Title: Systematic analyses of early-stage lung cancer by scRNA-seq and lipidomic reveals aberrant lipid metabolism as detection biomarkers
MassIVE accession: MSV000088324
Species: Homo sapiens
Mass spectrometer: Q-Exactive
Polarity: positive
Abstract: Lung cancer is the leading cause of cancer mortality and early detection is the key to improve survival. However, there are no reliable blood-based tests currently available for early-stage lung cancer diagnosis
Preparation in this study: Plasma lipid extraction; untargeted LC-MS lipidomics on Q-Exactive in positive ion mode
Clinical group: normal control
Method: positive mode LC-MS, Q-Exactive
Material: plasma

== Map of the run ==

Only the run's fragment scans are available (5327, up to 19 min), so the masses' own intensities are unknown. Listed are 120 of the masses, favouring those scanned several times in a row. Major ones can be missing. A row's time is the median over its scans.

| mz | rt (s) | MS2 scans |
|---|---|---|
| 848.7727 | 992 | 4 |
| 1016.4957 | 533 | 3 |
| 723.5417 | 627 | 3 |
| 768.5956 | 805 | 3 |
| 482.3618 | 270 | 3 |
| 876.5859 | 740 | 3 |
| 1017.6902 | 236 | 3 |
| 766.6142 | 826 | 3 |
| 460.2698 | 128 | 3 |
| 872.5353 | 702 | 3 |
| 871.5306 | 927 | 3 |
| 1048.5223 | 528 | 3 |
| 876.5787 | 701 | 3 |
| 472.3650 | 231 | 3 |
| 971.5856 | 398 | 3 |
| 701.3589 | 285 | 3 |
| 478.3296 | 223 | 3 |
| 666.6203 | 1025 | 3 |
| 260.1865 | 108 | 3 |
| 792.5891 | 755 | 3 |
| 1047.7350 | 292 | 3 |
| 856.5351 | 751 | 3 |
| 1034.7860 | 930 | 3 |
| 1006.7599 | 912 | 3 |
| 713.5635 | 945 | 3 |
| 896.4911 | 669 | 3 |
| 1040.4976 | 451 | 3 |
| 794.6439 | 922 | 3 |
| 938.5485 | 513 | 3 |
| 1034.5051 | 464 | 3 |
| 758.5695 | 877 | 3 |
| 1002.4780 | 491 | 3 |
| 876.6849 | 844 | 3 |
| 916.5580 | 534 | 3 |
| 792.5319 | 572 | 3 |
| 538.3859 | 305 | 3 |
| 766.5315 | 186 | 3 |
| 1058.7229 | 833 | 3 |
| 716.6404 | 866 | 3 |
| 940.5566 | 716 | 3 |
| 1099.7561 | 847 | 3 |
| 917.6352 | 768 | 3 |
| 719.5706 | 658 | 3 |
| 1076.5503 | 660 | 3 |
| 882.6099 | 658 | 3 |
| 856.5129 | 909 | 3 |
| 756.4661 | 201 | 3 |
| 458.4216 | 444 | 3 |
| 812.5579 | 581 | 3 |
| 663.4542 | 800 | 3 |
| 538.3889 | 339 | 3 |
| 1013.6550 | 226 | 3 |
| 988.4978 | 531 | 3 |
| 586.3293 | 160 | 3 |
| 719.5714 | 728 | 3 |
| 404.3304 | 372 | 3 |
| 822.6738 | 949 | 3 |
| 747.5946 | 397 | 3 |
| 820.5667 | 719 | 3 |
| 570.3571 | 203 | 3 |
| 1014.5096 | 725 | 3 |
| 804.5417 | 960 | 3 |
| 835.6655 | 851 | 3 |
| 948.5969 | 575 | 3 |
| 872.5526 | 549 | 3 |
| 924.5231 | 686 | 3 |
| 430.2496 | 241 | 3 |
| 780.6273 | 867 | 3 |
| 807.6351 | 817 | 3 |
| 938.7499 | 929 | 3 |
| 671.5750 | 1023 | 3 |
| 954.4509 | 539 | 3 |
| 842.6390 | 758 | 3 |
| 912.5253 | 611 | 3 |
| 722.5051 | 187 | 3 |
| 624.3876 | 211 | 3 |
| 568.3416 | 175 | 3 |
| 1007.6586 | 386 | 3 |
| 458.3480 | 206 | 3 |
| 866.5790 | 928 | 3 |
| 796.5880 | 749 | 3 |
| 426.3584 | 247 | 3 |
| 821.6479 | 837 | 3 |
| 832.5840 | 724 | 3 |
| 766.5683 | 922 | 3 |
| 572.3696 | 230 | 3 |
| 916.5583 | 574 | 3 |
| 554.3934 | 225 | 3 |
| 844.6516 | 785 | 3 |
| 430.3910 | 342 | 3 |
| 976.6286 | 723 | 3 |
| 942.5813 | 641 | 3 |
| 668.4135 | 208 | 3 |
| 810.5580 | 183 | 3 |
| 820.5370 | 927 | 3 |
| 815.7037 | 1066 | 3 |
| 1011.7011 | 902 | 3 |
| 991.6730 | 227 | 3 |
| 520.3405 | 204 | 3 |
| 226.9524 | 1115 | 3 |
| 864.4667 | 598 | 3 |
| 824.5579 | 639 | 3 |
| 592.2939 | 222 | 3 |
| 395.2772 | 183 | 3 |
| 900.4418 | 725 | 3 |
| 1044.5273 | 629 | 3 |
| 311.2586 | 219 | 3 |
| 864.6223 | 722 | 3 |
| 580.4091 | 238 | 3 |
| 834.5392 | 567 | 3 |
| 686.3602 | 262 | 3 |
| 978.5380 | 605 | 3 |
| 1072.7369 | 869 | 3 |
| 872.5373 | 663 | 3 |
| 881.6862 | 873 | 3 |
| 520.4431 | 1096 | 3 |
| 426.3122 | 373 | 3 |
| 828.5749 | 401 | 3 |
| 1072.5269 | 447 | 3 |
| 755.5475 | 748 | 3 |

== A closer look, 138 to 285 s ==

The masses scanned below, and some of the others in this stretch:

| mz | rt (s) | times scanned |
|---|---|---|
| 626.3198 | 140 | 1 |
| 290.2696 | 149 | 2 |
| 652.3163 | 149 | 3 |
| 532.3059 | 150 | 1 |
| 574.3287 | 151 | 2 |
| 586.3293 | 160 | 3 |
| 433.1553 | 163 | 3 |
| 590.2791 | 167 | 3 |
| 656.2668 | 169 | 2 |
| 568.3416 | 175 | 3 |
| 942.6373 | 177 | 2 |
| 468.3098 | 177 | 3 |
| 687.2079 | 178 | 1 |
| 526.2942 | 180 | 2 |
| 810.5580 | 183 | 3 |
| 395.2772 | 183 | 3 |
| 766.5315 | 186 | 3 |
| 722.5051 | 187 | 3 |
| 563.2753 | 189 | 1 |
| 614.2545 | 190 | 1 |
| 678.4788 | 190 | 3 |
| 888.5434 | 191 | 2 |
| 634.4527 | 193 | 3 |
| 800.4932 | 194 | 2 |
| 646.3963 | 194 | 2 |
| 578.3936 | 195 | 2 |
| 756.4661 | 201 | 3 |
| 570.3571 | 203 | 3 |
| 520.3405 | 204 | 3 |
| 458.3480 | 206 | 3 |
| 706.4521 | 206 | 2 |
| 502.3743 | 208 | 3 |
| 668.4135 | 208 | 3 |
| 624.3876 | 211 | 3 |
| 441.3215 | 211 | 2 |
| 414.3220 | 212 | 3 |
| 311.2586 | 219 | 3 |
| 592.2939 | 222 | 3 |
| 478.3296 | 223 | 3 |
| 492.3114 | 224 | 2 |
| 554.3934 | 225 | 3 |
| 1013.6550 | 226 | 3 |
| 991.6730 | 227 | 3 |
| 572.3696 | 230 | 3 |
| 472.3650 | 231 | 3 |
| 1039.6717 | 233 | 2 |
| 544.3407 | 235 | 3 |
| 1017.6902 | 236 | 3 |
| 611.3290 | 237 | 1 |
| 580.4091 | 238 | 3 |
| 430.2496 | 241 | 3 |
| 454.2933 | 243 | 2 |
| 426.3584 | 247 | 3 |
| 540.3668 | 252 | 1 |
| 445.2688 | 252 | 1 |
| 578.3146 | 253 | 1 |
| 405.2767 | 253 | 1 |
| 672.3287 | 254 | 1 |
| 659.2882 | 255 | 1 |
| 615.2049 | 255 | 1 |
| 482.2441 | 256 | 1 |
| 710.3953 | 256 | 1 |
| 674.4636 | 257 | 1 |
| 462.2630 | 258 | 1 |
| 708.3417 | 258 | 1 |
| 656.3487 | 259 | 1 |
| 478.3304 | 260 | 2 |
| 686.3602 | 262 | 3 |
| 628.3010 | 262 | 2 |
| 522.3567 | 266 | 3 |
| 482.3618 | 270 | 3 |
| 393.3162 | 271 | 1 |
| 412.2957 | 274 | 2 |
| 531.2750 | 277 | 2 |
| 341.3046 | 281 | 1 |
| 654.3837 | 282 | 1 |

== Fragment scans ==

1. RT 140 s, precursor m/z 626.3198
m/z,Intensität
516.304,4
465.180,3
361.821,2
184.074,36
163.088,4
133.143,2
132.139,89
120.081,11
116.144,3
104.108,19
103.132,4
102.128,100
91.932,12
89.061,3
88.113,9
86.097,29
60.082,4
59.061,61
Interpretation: Small ions: 132.139 C7H18NO+, 120.081 C8H10N+, 104.108 C5H14NO+, 102.128 C6H16N+, 88.113 C5H14N+, 86.097 C5H12N+, 59.061 C2H7N2+.

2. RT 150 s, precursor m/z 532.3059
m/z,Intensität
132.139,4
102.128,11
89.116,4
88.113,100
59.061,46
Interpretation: Small ions: 102.128 C6H16N+, 88.113 C5H14N+, 59.061 C2H7N2+.

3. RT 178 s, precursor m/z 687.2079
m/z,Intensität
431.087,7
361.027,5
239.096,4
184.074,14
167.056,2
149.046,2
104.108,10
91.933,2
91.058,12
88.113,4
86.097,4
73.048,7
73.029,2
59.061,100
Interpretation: Small ions: 104.108 C5H14NO+, 59.061 C2H7N2+.

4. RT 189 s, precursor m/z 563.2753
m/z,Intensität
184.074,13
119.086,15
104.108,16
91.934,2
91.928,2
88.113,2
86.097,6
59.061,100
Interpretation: Small ions: 119.086 C9H11+, 104.108 C5H14NO+, 86.097 C5H12N+, 59.061 C2H7N2+.

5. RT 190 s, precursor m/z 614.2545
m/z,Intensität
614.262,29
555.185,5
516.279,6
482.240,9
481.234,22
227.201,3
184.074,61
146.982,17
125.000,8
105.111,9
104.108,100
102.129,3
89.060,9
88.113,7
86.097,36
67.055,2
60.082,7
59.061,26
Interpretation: Small ions: 104.108 C5H14NO+, 89.060 C4H9O2+, 88.113 C5H14N+, 86.097 C5H12N+, 60.082 C3H10N+, 59.061 C2H7N2+.

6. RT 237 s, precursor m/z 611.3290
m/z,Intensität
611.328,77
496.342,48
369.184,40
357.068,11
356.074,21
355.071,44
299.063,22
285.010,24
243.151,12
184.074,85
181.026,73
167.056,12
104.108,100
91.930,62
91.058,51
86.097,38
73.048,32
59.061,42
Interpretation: Small ions: 104.108 C5H14NO+, 86.097 C5H12N+, 59.061 C2H7N2+.

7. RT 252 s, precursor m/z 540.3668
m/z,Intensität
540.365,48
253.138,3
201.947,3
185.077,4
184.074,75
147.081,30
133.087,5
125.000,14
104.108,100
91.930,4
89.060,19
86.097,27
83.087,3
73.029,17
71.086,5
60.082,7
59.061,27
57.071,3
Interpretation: A weak lead: LPC 18:0;O, C26H54NO8P, [M+H]+. (p = 0.77).
Peak formulas, by exact mass:
  60.082 C3H10N+
  71.086 C5H11+
  73.029 C3H5O2+
  86.097 C5H12N+
  89.060 C4H9O2+
  104.108 C5H14NO+
  125.000 C2H6O4P+
  133.087 C6H13O3+
  147.081 C10H11O+
  540.365 C26H55NO8P+ precursor

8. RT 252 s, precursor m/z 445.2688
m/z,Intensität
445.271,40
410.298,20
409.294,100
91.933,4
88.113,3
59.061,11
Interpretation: Neutral losses: HCl to 409.294. Small ions: 59.061 C2H7N2+.

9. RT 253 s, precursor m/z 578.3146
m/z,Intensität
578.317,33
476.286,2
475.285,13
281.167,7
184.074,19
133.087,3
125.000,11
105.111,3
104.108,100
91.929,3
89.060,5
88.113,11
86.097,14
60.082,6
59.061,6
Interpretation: Small ions: 104.108 C5H14NO+, 89.060 C4H9O2+, 88.113 C5H14N+, 86.097 C5H12N+, 60.082 C3H10N+, 59.061 C2H7N2+.

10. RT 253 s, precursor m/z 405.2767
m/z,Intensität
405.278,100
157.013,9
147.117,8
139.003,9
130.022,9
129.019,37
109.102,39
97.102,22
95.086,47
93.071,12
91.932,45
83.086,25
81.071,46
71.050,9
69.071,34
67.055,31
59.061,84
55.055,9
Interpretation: Candidate ion formulas, none certain: C23H37N2O4+ 0.24. Small ions: 147.117 C11H15+, 109.102 C8H13+, 97.102 C7H13+, 95.086 C7H11+, 93.071 C7H9+, 83.086 C6H11+, 81.071 C6H9+, 69.071 C5H9+, 67.055 C5H7+, 59.061 C2H7N2+, 55.055 C4H7+.

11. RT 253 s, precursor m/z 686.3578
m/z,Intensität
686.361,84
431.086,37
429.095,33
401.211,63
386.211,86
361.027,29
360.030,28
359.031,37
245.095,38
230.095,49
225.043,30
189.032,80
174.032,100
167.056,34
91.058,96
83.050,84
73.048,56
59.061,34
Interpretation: Best ion formula, uncertain: C34H58NO9P2+. A better scan would help confirm this. (p = 0.76).
Peak formulas, by exact mass:
  83.050 C5H7O+
  167.056 C5H11O6+
  174.032 C6H9NO3P+
  189.032 C7H10O4P+
  225.043 C13H7NO3+•
  230.095 C10H17NO3P+
  245.095 C11H18O4P+
  386.211 C19H33NO5P+
  401.211 C20H34O6P+
  686.361 C34H58NO9P2+ precursor

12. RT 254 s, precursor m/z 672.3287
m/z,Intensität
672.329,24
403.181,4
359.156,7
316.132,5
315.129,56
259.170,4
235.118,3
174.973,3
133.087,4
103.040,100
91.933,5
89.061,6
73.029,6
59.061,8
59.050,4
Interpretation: Small ions: 103.040 C4H7O3+, 89.061 C4H9O2+, 73.029 C3H5O2+, 59.061 C2H7N2+.

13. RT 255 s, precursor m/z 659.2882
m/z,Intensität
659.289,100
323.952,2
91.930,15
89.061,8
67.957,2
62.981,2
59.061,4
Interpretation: Best ion formula, uncertain: C33H50NaO8P2+. Another ion of the same compound would help confirm this.

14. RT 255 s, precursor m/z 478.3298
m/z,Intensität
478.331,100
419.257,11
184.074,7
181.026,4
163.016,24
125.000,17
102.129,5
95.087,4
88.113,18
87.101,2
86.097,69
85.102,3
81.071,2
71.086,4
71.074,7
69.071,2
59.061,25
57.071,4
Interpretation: Probably LPC 16:0, C24H50NO7P, as [M+H-H2O]+. (p = 0.79).
Peak formulas, by exact mass:
  57.071 C4H9+
  71.086 C5H11+
  85.102 C6H13+
  86.097 C5H12N+
  88.113 C5H14N+
  95.087 C7H11+
  102.129 C6H16N+
  125.000 C2H6O4P+
  163.016 C5H8O4P+
  181.026 C5H10O5P+
  419.257 C21H40O6P+ loss of C3H9N
  478.331 C24H49NO6P+ precursor

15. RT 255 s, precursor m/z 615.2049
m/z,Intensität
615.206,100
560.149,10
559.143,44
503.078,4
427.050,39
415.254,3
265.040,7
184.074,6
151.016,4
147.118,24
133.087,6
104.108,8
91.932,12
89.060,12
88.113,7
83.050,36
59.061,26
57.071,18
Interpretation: Candidate ion formulas, none certain: C26H35N2O15+ 0.09. Neutral losses: C4H8 to 559.143. Small ions: 147.118 C11H15+, 104.108 C5H14NO+, 89.060 C4H9O2+, 88.113 C5H14N+, 59.061 C2H7N2+, 57.071 C4H9+.

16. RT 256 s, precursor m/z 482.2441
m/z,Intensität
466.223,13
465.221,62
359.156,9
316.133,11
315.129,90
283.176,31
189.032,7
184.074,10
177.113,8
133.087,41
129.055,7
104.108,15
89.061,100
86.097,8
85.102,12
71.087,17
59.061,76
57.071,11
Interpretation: Best ion formula, uncertain: C23H42Cl2NO5+. (p = 0.69).
Ranked candidates for C23H38Cl2O5 [M+NH4]+:
  CCCCCCCCCc1cc(Cl)c(OCCOCCOCCOCCO)c(Cl)c1 (in silico) 0.16
  something else 0.84
Peak formulas, by exact mass:
  57.071 C4H9+
  71.087 C5H11+
  85.102 C6H13+
  129.055 C6H9O3+
  189.032 C8H10ClO3+
  465.221 C23H39Cl2O5+ loss of NH3

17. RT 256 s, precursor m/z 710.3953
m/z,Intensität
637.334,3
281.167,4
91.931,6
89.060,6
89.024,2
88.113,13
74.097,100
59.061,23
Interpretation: Small ions: 89.060 C4H9O2+, 88.113 C5H14N+, 74.097 C4H12N+, 59.061 C2H7N2+.

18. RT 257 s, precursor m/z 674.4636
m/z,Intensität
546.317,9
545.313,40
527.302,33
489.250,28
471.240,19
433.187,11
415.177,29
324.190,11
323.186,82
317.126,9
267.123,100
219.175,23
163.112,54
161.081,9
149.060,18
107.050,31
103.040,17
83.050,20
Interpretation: Likely CC(C)(C)c1cc(CCC(=O)OCC(CO)(CO)COC(=O)CCc2cc(C(C)(C)C)c(O)c(C(C)(C)C)c2)cc(C(C)(C)C)c1O (C39H60O8, [M+NH4]+). (p = 0.75). Class: Benzene and substituted derivatives.
Ranked candidates for C39H60O8 [M+NH4]+:
  CC(C)(C)c1cc(CCC(=O)OCC(CO)(CO)COC(=O)CCc2cc(C(C)(C)C)c(O)c(C(C)(C)C)c2)cc(C(C)(C)C)c1O 0.75
  something else 0.25
Peak formulas, by exact mass:
  83.050 C5H7O+
  103.040 C4H7O3+
  107.050 C7H7O+ hydroxybenzyl
  149.060 C9H9O2+
  161.081 C7H13O4+
  163.112 C11H15O+
  219.175 C15H23O+
  267.123 C14H19O5+
  317.126 C14H21O8+
  323.186 C18H27O5+
  433.187 C23H29O8+
  489.250 C27H37O8+
  545.313 C31H45O8+

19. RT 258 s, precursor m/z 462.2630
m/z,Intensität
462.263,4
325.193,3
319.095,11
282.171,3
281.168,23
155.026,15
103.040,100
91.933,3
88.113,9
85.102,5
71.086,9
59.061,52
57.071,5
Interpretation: Best ion formula, uncertain: C23H41ClNO6+. (p = 0.61).
Ranked candidates for C23H37ClO6 [M+NH4]+:
  CCCCCCCCCc1ccc(OCCOCCOCCOCC(=O)O)c(Cl)c1 (in silico) 0.12
  something else 0.88
Peak formulas, by exact mass:
  57.071 C4H9+
  71.086 C5H11+
  85.102 C6H13+
  103.040 C4H7O3+
  155.026 C8H8ClO+
  281.168 C17H26ClO+
  319.095 C14H20ClO6+
  462.263 C23H41ClNO6+ precursor

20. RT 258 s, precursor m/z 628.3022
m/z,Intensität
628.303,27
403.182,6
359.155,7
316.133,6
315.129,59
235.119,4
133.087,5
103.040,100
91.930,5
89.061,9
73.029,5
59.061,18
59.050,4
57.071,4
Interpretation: Small ions: 103.040 C4H7O3+, 89.061 C4H9O2+, 59.061 C2H7N2+.

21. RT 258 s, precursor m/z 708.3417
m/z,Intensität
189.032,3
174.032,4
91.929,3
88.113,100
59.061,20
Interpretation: Best ion formula, uncertain: C34H57NNaO9P2+. Another ion of the same compound would help confirm this. (p = 0.77).
Peak formulas, by exact mass:
  88.113 C5H14N+

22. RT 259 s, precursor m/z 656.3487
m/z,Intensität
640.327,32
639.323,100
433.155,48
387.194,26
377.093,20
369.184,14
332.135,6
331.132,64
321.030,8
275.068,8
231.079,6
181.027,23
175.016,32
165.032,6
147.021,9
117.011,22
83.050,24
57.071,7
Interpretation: Neutral losses: NH3 to 639.323. Small ions: 57.071 C4H9+.

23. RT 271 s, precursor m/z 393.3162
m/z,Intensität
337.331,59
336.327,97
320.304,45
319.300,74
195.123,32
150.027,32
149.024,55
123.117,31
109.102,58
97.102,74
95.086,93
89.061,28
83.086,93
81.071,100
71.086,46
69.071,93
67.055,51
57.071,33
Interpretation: Best ion formula, uncertain: C28H41O+. This spectrum alone may not be enough to confirm it. (p = 0.63).
Peak formulas, by exact mass:
  57.071 C4H9+
  67.055 C5H7+
  69.071 C5H9+
  71.086 C5H11+
  81.071 C6H9+
  83.086 C6H11+
  95.086 C7H11+
  97.102 C7H13+
  109.102 C8H13+
  123.117 C9H15+

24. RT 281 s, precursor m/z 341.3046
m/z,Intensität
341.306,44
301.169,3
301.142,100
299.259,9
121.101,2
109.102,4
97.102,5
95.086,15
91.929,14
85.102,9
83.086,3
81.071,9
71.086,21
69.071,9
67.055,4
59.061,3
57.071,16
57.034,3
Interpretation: Composition C21H41O3+; not identified further. Much of the strong signal is not assigned to this ion.

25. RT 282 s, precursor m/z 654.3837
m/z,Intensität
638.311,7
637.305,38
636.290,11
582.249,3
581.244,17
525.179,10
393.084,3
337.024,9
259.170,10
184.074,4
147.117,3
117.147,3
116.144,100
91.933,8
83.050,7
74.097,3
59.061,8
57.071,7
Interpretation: Small ions: 116.144 C7H18N+, 59.061 C2H7N2+, 57.071 C4H9+.

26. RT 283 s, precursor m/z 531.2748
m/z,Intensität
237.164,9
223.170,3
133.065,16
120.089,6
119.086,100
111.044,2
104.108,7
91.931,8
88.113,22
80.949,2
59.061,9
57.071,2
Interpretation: Small ions: 119.086 C9H11+, 104.108 C5H14NO+, 88.113 C5H14N+, 59.061 C2H7N2+.

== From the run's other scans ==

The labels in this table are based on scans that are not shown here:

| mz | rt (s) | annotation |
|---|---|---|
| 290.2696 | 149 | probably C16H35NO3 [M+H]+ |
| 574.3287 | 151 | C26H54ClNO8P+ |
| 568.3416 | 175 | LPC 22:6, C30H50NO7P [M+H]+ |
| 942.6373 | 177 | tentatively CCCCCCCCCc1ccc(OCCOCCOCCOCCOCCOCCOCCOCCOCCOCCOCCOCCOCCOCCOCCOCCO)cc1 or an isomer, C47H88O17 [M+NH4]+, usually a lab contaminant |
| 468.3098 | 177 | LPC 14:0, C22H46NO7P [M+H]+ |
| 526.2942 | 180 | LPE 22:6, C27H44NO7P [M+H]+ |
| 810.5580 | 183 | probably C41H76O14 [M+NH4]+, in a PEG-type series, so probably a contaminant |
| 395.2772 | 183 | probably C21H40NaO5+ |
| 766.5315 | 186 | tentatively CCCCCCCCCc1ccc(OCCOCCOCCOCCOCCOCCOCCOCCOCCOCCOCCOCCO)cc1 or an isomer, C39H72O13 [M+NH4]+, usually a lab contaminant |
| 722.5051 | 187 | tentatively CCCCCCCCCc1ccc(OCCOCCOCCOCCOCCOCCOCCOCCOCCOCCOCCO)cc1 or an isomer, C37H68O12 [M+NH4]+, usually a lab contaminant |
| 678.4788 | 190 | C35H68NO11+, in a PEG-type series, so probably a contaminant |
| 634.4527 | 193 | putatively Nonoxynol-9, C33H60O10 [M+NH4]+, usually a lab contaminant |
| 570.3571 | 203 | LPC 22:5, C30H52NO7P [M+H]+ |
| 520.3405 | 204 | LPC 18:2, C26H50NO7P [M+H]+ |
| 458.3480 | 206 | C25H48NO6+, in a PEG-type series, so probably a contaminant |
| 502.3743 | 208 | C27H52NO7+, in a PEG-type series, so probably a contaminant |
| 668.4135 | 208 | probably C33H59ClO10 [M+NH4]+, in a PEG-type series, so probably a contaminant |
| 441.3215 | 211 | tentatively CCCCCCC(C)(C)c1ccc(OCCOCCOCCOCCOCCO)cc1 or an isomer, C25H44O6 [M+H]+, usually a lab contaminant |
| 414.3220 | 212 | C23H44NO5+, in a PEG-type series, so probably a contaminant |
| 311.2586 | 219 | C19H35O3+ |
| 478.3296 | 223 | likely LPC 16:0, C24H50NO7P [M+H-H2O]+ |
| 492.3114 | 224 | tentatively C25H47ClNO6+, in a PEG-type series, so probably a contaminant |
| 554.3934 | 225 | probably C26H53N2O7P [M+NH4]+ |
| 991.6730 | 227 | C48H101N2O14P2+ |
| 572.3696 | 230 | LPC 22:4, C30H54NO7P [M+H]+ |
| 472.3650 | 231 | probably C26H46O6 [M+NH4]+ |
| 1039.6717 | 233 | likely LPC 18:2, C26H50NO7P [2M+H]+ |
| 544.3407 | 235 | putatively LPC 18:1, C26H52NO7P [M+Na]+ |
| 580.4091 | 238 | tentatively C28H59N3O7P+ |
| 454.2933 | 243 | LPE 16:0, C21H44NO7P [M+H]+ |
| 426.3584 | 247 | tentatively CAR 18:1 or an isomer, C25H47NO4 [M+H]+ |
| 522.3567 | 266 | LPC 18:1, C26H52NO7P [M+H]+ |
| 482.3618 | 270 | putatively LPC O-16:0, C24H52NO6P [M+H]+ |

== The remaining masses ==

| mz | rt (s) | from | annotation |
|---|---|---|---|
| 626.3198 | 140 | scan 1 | no label |
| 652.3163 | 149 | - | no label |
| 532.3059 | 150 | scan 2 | no label |
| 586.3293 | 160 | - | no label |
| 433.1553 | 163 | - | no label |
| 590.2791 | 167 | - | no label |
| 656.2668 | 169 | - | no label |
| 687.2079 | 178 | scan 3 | no label |
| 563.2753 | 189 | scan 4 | no label |
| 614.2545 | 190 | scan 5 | no label |
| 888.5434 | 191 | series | likely a PEG-type polymer or detergent, one of a series with steps of C2H4O |
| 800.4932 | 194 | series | likely a PEG-type polymer or detergent, one of a series with steps of C2H4O |
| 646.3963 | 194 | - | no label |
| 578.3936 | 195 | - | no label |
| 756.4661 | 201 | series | likely a PEG-type polymer or detergent, one of a series with steps of C2H4O |
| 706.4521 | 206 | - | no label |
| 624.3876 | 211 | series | likely a PEG-type polymer or detergent, one of a series with steps of C2H4O |
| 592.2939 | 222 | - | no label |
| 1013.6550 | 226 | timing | probably [2M+Na]+ of the molecule that gives 478.3296 (likely LPC 16:0) |
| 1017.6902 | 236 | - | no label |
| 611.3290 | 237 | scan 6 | no label |
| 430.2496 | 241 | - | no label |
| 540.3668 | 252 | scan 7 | tentatively LPC 18:0;O, C26H54NO8P [M+H]+ |
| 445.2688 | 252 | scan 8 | no label |
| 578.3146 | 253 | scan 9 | no label |
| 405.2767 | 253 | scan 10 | no label |
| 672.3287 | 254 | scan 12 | no label |
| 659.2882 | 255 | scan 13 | tentatively C33H50NaO8P2+ |
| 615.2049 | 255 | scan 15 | no label |
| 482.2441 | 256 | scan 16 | tentatively C23H42Cl2NO5+ |
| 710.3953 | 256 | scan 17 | no label |
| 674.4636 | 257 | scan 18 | likely CC(C)(C)c1cc(CCC(=O)OCC(CO)(CO)COC(=O)CCc2cc(C(C)(C)C)c(O)c(C(C)(C)C)c2)cc(C(C)(C)C)c1O, C39H60O8 [M+NH4]+, usually a lab contaminant |
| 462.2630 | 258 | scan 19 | tentatively C23H41ClNO6+ |
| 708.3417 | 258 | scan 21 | tentatively C34H57NNaO9P2+ |
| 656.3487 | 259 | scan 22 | no label |
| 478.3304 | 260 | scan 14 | likely LPC 16:0, C24H50NO7P [M+H-H2O]+ |
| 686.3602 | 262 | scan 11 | tentatively C34H58NO9P2+ |
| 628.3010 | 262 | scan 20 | no label |
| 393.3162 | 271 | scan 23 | tentatively C28H41O+ |
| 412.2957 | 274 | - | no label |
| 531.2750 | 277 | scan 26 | no label |
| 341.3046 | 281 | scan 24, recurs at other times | probably C21H41O3+ (the spectrum may be mixed) (perhaps background, or a peak's tail) |
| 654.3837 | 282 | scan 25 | no label |

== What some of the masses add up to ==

- At 223 s, 2 masses probably come from one molecule, likely LPC 16:0 (C24H50NO7P): 478.3296 [M+H-H2O]+ and 1013.6550 [2M+Na]+.